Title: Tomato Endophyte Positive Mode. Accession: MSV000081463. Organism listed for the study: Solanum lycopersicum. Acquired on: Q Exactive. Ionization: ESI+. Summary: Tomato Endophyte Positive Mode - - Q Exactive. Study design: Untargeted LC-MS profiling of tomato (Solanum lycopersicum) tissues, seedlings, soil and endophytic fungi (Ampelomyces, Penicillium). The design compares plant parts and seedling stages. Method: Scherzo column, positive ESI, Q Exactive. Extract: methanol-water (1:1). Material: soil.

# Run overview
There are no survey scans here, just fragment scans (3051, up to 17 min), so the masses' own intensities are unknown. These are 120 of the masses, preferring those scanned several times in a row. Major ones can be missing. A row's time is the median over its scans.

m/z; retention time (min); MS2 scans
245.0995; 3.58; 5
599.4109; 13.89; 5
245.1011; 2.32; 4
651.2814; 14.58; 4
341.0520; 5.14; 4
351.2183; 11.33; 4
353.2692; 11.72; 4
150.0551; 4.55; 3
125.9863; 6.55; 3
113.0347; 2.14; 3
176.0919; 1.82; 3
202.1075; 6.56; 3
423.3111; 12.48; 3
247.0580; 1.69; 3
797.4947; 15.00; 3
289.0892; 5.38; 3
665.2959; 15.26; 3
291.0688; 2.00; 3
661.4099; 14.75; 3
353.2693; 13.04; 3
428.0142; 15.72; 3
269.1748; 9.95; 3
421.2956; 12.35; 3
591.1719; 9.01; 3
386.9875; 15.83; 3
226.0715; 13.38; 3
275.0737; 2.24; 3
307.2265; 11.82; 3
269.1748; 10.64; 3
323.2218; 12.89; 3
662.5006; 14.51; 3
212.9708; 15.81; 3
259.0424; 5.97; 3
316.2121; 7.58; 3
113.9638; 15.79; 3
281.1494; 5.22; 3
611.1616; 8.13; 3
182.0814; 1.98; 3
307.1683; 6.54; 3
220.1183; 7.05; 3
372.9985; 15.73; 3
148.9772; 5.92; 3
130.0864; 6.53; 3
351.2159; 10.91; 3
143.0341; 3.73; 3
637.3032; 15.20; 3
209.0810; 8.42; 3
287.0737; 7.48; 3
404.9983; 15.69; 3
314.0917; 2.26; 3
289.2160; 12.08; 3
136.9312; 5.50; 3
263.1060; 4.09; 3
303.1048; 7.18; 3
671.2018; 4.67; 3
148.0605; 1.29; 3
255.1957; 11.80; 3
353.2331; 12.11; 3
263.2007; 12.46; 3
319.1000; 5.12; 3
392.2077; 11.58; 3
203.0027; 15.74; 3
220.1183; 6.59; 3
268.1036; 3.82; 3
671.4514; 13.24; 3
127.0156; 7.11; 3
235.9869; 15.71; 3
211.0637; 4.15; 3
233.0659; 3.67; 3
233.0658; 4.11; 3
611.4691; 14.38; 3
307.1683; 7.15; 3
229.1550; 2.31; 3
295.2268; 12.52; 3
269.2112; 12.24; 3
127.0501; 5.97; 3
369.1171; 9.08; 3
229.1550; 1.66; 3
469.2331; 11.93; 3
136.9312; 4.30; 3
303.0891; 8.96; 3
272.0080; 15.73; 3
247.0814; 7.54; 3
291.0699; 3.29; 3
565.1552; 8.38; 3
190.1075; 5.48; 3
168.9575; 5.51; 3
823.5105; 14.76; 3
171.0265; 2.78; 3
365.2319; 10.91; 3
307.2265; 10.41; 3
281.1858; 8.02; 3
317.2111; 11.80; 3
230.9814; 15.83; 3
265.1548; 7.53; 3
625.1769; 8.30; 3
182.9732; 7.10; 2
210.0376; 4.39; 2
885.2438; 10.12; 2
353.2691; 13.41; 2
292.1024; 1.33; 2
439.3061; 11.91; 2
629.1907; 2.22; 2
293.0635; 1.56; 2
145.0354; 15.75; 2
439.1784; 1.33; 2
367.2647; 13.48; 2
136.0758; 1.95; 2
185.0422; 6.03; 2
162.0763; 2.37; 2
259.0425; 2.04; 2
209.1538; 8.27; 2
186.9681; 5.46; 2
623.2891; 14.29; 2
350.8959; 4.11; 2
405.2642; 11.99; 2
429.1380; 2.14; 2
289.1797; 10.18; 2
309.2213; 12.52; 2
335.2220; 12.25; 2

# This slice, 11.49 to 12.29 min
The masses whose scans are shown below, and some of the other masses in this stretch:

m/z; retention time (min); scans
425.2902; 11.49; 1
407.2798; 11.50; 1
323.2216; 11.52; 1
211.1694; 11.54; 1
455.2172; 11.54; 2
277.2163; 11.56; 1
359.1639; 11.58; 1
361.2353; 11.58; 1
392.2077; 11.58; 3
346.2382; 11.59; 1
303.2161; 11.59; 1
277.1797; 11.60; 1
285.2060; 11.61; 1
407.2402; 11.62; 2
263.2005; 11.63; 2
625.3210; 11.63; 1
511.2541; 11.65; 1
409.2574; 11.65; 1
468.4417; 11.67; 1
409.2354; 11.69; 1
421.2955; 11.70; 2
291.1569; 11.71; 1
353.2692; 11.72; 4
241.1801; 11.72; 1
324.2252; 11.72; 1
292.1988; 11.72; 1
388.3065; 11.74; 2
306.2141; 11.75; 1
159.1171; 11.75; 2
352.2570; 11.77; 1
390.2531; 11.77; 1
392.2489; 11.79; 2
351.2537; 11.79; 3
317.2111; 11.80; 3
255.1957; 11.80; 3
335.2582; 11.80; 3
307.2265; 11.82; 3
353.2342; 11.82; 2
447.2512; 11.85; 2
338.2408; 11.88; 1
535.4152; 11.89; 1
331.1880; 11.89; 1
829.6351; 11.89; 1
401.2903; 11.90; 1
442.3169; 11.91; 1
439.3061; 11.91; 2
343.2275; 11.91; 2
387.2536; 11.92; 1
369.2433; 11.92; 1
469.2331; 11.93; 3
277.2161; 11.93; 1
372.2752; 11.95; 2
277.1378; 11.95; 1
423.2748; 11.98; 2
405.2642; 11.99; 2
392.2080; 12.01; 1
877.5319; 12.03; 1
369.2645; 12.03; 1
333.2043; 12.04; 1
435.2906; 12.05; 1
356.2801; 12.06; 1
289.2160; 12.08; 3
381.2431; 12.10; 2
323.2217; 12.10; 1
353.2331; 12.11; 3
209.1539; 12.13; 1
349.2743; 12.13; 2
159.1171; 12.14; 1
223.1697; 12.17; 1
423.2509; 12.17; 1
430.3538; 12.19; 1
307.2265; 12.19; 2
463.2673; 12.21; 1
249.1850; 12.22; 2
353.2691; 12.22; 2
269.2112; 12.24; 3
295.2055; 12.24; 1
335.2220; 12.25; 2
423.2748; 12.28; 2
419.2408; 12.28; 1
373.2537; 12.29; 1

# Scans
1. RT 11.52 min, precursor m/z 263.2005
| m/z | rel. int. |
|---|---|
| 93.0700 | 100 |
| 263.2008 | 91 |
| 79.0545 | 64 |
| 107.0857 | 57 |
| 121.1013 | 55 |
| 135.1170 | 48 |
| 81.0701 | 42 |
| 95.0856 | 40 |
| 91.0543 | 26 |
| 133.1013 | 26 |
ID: Assigned ions: 93.0700 C7H9+, 79.0545 C6H7+. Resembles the [M+H-H2O]+ spectrum of FA 18:3;O (m/z 277.2162); the precursor differs by -CH2. Ion formula C17H27O2+. The link is tentative.

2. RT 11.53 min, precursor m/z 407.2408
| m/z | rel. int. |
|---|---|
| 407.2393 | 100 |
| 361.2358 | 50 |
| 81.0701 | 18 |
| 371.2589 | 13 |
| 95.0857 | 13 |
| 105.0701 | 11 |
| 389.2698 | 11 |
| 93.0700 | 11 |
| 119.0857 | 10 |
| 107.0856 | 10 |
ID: Fragments: 361.2358 C20H34NaO4+, 105.0701 C8H9+, 95.0857 C7H11+, 81.0701 C6H9+. Likely formula C21H36O6 ([M+Na]+, ion C21H36NaO6+). Confidence 0.89.

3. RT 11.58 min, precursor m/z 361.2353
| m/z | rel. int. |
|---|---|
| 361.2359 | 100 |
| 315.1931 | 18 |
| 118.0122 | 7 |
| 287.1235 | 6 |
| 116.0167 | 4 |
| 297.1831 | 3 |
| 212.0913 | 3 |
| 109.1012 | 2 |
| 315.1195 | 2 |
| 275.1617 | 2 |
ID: Peaks explained: 315.1931 C18H28NaO3+, 275.1617 C15H24NaO3+, 109.1012 C8H13+. Likely formula C20H34O4 ([M+Na]+, ion C20H34NaO4+). Confidence 0.87.

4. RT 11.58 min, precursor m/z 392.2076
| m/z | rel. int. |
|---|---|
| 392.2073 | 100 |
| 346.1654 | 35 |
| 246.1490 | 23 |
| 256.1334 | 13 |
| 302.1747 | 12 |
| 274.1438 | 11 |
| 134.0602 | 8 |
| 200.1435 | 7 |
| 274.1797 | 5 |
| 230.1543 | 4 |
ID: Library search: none. Tentative formulas, best first: C21H30NO6+ 0.82. Assuming C21H30NO6+: assigned ions: 346.1654 C19H24NO5+, 256.1334 C16H18NO2+, 246.1490 C15H20NO2+. Mass differences fit C2H6O to 346.1654, C6H10O4 to 246.1490, C6H10O5 to 230.1543.

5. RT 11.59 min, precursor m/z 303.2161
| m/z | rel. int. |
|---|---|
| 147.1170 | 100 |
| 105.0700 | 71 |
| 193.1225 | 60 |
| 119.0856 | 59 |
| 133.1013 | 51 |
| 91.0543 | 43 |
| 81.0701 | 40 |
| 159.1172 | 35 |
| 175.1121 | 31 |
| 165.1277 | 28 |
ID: Best ion formula, uncertain: C16H31O5+. Another ion of the same compound would help confirm this. Confidence 0.70.

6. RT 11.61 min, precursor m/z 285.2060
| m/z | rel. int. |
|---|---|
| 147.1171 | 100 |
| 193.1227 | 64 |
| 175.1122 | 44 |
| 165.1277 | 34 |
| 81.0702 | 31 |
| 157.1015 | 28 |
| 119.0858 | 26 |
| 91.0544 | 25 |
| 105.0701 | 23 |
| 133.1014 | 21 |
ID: Peaks explained: 165.1277 C11H17O+, 147.1171 C11H15+, 81.0702 C6H9+. Likely formula C16H28O4 ([M+H]+, ion C16H29O4+). Confidence 0.80.
Ranked candidates for C16H28O4 [M+H]+:
  CCOC(=O)C=CCCCCCCCCC(=O)OCC (in silico), p=15%
  diethyl 6-methylideneundecanedioate, C=C(CCCCC(=O)OCC)CCCCC(=O)OCC, p=8%
  none of these, p=77%

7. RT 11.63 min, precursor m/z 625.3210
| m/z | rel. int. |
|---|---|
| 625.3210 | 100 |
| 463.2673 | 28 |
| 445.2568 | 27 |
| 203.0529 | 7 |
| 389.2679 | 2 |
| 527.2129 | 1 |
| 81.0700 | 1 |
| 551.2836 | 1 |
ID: Assigned product ions: 463.2673 C24H40NaO7+, 445.2568 C24H38NaO6+, 203.0529 C6H12NaO6+. Likely formula C30H50O12 ([M+Na]+, ion C30H50NaO12+). Confidence 0.94.
Ranked candidates for C30H50O12 [M+Na]+:
  CCC=CCC=CCC=CCCCCCCCC(=O)OCC1(OC2OC(CO)C(O)C(O)C2O)OC(CO)C(O)C1O, p=12%
  CCC=CCC=CCC=CCCCCCCCC(=O)OCC1OC(CO)(OC2OC(CO)C(O)C(O)C2O)C(O)C1O, p=8%
  CCC=CCC=CCC=CCCCCCCCC(=O)OC1C(OC2OC(CO)C(O)C(O)C2O)OC(CO)C(O)C1O, p=6%
  CCC=CCC=CCC=CCCCCCCCC(=O)OCC1OC(OC2(CO)OC(CO)C(O)C2O)C(O)C(O)C1O, p=5%
  none of these, p=69%

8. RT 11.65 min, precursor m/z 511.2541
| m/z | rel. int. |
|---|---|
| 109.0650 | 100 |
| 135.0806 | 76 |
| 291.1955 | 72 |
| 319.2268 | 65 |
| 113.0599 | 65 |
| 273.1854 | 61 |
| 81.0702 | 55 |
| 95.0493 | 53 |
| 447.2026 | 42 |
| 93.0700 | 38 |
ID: Fragments: 291.1955 C18H27O3+, 135.0806 C9H11O+, 109.0650 C7H9O+. Ion formula C26H39O10+; adduct and structure open. Confidence 0.98.

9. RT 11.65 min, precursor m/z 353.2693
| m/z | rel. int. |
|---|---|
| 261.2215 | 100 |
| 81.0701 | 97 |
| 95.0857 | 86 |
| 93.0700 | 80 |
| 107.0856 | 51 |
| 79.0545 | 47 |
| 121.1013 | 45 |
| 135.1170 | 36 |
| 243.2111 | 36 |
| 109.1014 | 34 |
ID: Fragments: 261.2215 C18H29O+, 95.0857 C7H11+, 81.0701 C6H9+. A weak lead: MG 18:3, C21H36O4, [M+H]+. Confidence 0.56.

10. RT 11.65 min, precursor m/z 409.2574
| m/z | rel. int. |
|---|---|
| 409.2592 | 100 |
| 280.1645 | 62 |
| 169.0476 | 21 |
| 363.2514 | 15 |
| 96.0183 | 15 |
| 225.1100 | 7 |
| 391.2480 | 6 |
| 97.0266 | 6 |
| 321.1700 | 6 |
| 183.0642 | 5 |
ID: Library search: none. Formula: undetermined. Mass differences fit CH2O2 to 363.2514.

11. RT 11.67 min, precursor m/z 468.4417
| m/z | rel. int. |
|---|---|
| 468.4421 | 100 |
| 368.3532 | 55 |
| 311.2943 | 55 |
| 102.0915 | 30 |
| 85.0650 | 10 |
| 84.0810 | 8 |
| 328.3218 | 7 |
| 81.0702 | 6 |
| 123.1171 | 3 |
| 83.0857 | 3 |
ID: Fragment formulas: 368.3532 C23H46NO2+, 311.2943 C20H39O2+. Likely CCCCCCCCCCCCCCCCCC(=O)OCCN1C(C)(C)CC(O)CC1(C)C or a close isomer (C29H57NO3, [M+H]+). Confidence 0.71. Likely class: Fatty Acyls.

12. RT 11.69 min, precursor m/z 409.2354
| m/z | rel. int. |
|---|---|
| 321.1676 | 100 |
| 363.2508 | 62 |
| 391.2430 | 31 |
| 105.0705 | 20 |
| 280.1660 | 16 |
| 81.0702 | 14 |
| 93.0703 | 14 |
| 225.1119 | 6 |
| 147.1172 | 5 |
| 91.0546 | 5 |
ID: Best ion formula, uncertain: C24H34NaO4+. Another ion of the same compound would help confirm this.

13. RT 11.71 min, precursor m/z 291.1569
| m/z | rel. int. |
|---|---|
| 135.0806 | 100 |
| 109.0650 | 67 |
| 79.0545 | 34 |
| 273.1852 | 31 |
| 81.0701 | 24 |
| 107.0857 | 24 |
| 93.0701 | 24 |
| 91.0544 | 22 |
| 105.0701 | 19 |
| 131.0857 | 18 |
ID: Peaks explained: 135.0806 C9H11O+, 109.0650 C7H9O+, 81.0701 C6H9+, 79.0545 C6H7+. Best ion formula, uncertain: C15H24NaO4+. Confidence 0.57.

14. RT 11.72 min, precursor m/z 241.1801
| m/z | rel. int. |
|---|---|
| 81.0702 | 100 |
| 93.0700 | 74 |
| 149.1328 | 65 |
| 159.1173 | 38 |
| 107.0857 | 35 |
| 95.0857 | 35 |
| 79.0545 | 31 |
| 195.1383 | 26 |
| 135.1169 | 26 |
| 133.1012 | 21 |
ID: Assigned product ions: 159.1173 C12H15+, 149.1328 C11H17+, 107.0857 C8H11+, 95.0857 C7H11+, 93.0700 C7H9+, 81.0702 C6H9+. A weak lead: FA 12:2;O ethyl ester, C14H24O3, [M+H]+. Confidence 0.58.

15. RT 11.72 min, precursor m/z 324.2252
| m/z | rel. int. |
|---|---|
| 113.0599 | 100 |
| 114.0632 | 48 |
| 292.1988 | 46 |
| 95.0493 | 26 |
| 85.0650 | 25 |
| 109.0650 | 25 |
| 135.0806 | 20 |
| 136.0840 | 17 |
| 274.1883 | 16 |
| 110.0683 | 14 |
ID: Best ion formula, uncertain: C19H31O4+. What was isolated is the M+1 isotope of that ion. Confidence 0.78.

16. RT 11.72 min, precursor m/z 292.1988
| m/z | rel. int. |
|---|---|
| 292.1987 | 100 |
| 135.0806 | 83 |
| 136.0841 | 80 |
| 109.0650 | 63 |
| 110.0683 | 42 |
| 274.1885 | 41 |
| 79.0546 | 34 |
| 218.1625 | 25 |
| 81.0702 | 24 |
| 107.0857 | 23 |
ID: Ion formula C18H27O3+; adduct and structure open. What was isolated is the M+1 isotope of that ion. Confidence 0.98.

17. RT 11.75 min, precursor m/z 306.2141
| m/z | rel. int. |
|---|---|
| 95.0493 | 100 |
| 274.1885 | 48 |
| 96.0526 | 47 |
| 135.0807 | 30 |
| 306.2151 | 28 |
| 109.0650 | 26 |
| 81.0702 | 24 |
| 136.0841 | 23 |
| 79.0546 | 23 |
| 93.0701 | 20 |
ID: Ion formula C19H29O3+; adduct and structure open. What was isolated is the M+1 isotope of that ion. Confidence 0.98.

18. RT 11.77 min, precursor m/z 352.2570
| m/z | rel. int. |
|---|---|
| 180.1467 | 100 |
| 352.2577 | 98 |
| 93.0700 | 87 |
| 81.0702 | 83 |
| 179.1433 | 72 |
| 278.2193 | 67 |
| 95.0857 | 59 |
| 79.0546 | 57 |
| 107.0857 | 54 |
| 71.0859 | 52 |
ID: Ion formula C21H35O4+; adduct and structure open. What was isolated is the M+1 isotope of that ion. Confidence 0.96.

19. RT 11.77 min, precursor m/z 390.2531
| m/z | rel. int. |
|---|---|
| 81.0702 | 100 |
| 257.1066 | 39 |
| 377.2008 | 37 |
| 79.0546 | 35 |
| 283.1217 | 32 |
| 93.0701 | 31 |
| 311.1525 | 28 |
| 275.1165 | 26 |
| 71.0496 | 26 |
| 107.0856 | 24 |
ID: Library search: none. Formula: undetermined. Small ions: 107.0856 C8H11+, 93.0701 C7H9+, 81.0702 C6H9+, 79.0546 C6H7+, 71.0496 C4H7O+.

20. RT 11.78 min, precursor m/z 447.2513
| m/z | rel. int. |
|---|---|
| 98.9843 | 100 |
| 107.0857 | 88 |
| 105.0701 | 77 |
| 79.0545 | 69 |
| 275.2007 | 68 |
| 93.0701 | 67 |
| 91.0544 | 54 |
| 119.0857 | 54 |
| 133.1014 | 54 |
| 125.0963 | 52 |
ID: Best ion formula, uncertain: C22H40O7P+. This scan alone may not settle the call. Confidence 0.68.

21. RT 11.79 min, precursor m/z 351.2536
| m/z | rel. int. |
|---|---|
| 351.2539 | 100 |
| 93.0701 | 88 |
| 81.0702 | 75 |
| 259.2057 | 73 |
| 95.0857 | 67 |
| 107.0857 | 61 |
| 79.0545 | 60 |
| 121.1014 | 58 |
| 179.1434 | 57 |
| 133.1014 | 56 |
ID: Peaks explained: 93.0701 C7H9+, 81.0702 C6H9+. A weak lead: MG 18:3;O, C21H36O5, [M+H-H2O]+. Confidence 0.63.

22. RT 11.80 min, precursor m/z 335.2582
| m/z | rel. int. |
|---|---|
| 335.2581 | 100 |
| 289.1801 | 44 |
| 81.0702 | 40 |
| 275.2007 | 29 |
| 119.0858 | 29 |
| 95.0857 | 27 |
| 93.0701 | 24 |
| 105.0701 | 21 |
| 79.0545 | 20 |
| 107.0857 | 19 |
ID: Assigned ions: 275.2007 C18H27O2+, 119.0858 C9H11+, 105.0701 C8H9+, 95.0857 C7H11+, 93.0701 C7H9+, 81.0702 C6H9+. Ion formula C21H35O3+; adduct and structure open. Confidence 0.99.

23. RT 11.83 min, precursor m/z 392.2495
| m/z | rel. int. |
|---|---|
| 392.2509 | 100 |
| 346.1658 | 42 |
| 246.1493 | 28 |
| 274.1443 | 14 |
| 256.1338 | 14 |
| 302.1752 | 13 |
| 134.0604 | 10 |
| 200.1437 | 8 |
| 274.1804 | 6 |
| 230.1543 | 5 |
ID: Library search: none. Formula: undetermined.

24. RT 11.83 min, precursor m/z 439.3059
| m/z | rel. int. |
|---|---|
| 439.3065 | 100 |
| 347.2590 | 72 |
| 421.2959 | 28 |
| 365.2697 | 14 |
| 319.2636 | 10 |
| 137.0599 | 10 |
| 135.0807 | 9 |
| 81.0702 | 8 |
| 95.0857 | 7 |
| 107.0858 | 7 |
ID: Fragments: 421.2959 C25H41O5+, 365.2697 C22H37O4+, 347.2590 C22H35O3+, 319.2636 C21H35O2+. Ion formula C25H43O6+; adduct and structure open. Confidence 0.99.

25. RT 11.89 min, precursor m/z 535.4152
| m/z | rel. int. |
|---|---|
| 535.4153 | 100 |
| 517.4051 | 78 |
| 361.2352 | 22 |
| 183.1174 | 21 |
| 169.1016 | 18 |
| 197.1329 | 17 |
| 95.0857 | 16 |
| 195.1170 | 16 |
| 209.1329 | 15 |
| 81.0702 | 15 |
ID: Assigned ions: 517.4051 C36H53O2+, 197.1329 C15H17+, 195.1170 C15H15+, 183.1174 C14H15+, 169.1016 C13H13+, 95.0857 C7H11+. Ion formula C36H55O3+; adduct and structure open. Confidence 0.99.

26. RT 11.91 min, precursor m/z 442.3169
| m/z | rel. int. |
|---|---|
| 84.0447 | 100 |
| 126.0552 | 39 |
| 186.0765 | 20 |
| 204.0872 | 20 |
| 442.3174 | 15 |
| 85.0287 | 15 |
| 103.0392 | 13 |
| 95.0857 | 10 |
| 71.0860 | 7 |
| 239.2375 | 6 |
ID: Assigned product ions: 186.0765 C8H12NO4+, 126.0552 C6H8NO2+, 84.0447 C4H6NO+. Ion formula C24H44NO6+; adduct and structure open. Confidence 1.00.
Ranked candidates:
  CCCCCCCCCCCCCCCC(=O)N(C(C)=O)C1C(O)OC(CO)C(O)C1O as [M+H-H2O]+ (in silico), p=10%
  CCCCCCCCCCCCCCCC(=O)OCC(O)COC(=O)C1CCC(=O)N1 as [M+H]+, p=3%
  none of these, p=87%

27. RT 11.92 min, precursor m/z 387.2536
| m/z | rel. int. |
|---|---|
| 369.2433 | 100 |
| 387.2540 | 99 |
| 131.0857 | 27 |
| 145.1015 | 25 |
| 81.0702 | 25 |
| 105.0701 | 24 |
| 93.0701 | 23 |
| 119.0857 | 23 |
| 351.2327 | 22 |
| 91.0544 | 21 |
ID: Ion formula C24H35O4+; adduct and structure open. Confidence 1.00.

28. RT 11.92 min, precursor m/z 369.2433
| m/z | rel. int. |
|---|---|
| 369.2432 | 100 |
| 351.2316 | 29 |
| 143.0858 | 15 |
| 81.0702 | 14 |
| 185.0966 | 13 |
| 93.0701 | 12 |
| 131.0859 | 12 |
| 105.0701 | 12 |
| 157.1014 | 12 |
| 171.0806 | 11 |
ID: Assigned product ions: 351.2316 C24H31O2+, 143.0858 C11H11+. Ion formula C24H33O3+; adduct and structure open. Confidence 0.99.

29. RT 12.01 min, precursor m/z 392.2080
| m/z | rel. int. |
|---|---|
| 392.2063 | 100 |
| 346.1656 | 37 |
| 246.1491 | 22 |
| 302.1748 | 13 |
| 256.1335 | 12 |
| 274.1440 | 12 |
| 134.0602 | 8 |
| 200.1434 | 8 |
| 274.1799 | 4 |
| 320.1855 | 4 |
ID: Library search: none. Tentative formulas, best first: C21H30NO6+ 0.58. Assuming C21H30NO6+: peaks explained: 346.1656 C19H24NO5+, 302.1748 C18H24NO3+, 246.1491 C15H20NO2+. Mass differences fit C2H6O to 346.1656, C6H10O4 to 246.1491.

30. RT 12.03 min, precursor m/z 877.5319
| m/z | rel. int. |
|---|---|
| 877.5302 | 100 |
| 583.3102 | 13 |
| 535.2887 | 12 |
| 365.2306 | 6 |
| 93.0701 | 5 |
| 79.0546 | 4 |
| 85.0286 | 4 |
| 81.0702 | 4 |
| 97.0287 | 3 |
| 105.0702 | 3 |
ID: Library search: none. Formula: undetermined. Small ions: 97.0287 C5H5O2+, 93.0701 C7H9+, 85.0286 C4H5O2+, 81.0702 C6H9+, 79.0546 C6H7+.

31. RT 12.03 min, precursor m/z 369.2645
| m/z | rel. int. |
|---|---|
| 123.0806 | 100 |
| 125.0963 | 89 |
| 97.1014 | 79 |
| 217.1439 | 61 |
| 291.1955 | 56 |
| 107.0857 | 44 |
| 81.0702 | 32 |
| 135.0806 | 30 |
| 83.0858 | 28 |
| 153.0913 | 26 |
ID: Assigned ions: 291.1955 C18H27O3+, 217.1439 C11H21O4+, 125.0963 C8H13O+, 123.0806 C8H11O+, 107.0857 C8H11+, 97.1014 C7H13+. Likely formula C21H36O5 ([M+H]+, ion C21H37O5+). Confidence 0.85.

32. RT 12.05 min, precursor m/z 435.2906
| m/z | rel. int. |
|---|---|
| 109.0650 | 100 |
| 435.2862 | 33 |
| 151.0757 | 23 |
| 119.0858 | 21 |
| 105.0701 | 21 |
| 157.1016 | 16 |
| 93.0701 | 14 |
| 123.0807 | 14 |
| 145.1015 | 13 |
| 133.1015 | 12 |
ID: Fragment formulas: 157.1016 C12H13+, 151.0757 C9H11O2+, 119.0858 C9H11+, 109.0650 C7H9O+, 105.0701 C8H9+, 93.0701 C7H9+. Best ion formula, uncertain: C29H39O3+. Confidence 0.77.

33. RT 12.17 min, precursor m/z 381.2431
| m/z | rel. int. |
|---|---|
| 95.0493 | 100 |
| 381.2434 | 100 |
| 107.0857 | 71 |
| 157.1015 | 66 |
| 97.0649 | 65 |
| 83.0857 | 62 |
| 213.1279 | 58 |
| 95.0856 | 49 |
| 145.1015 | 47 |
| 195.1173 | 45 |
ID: Fragment formulas: 157.1015 C12H13+, 107.0857 C8H11+, 97.0649 C6H9O+, 95.0493 C6H7O+. Ion formula C25H33O3+; adduct and structure open. Confidence 0.98.

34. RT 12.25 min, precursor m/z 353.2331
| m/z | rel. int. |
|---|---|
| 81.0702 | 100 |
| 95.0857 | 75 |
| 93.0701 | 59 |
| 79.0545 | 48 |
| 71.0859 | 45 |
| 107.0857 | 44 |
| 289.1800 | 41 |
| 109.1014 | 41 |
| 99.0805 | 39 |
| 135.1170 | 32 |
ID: Fragment formulas: 107.0857 C8H11+, 95.0857 C7H11+, 93.0701 C7H9+, 81.0702 C6H9+, 79.0545 C6H7+, 71.0859 C5H11+. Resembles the [M+H]+ spectrum of FA 20:3;O2 (m/z 339.2530); the precursor differs by +O -H2. Ion C20H33O5+, neutral C20H32O5. Treat the relationship as a lead only.

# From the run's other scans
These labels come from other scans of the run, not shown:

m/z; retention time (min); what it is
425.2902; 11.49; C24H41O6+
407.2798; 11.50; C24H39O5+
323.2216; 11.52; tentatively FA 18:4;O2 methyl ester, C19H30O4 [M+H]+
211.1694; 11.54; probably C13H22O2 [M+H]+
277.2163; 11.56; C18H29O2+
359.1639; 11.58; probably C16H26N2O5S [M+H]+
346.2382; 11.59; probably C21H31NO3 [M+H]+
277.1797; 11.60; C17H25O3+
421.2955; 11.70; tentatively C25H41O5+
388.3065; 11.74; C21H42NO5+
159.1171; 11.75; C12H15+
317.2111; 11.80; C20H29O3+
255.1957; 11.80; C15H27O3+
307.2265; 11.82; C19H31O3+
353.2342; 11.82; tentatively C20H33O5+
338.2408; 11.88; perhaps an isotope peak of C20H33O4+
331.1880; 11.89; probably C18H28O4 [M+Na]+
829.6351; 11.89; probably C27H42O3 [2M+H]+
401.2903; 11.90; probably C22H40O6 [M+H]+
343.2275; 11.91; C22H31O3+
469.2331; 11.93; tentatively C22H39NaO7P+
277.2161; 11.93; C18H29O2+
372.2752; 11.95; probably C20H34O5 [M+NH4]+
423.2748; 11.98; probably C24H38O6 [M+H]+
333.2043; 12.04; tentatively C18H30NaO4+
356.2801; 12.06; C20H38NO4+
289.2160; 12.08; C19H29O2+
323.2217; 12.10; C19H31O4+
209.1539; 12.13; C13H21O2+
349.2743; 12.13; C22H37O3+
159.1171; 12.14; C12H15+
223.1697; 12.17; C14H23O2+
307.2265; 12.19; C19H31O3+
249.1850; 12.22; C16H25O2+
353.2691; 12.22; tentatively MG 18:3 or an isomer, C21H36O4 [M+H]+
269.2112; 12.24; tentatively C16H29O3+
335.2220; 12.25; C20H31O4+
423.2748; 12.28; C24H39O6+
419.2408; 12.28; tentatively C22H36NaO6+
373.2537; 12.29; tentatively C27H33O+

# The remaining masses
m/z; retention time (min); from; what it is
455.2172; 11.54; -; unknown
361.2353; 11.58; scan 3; probably C20H34O4 [M+Na]+
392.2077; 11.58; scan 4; unknown
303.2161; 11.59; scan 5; tentatively C16H31O5+
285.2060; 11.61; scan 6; probably C16H28O4 [M+H]+
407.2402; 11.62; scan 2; probably C21H36O6 [M+Na]+
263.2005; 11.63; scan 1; C17H27O2+
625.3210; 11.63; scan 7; probably C30H50O12 [M+Na]+
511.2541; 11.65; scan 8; C26H39O10+
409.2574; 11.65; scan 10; unknown
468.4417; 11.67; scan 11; likely CCCCCCCCCCCCCCCCCC(=O)OCCN1C(C)(C)CC(O)CC1(C)C or an isomer, C29H57NO3 [M+H]+, usually a lab contaminant
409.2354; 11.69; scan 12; tentatively C24H34NaO4+
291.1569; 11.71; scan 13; tentatively C15H24NaO4+
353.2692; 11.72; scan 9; tentatively MG 18:3, C21H36O4 [M+H]+
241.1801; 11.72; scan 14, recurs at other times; tentatively FA 12:2;O ethyl ester, C14H24O3 [M+H]+ (perhaps background, or a peak's tail)
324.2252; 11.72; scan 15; perhaps an isotope peak of C19H31O4+
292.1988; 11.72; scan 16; perhaps an isotope peak of C18H27O3+
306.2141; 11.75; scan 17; perhaps an isotope peak of C19H29O3+
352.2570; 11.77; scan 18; perhaps an isotope peak of C21H35O4+
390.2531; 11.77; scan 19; unknown
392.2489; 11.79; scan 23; unknown
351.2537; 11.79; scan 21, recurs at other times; tentatively MG 18:3;O, C21H36O5 [M+H-H2O]+ (perhaps background, or a peak's tail)
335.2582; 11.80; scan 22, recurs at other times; C21H35O3+ (perhaps background, or a peak's tail)
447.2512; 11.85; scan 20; tentatively C22H40O7P+
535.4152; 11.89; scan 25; C36H55O3+
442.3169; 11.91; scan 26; C24H44NO6+
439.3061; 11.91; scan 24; C25H43O6+
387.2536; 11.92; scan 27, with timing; probably [M+H-2H2O]+ of the molecule that gives 423.2748 (C24H38O6)
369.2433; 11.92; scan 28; C24H33O3+
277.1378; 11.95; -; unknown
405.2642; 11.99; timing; probably [M+H-H2O]+ of the molecule that gives 423.2748 (C24H38O6)
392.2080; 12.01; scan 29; unknown
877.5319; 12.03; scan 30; unknown
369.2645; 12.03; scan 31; probably C21H36O5 [M+H]+
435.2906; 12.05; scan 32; tentatively C29H39O3+
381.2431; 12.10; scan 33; C25H33O3+
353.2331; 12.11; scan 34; probably C20H32O5 [M+H]+
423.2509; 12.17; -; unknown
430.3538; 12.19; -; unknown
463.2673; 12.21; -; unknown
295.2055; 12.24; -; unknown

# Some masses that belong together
- At 11.98 min, 3 masses probably come from one molecule, C24H38O6: 423.2748 [M+H]+, 405.2642 [M+H-H2O]+ and 387.2536 [M+H-2H2O]+.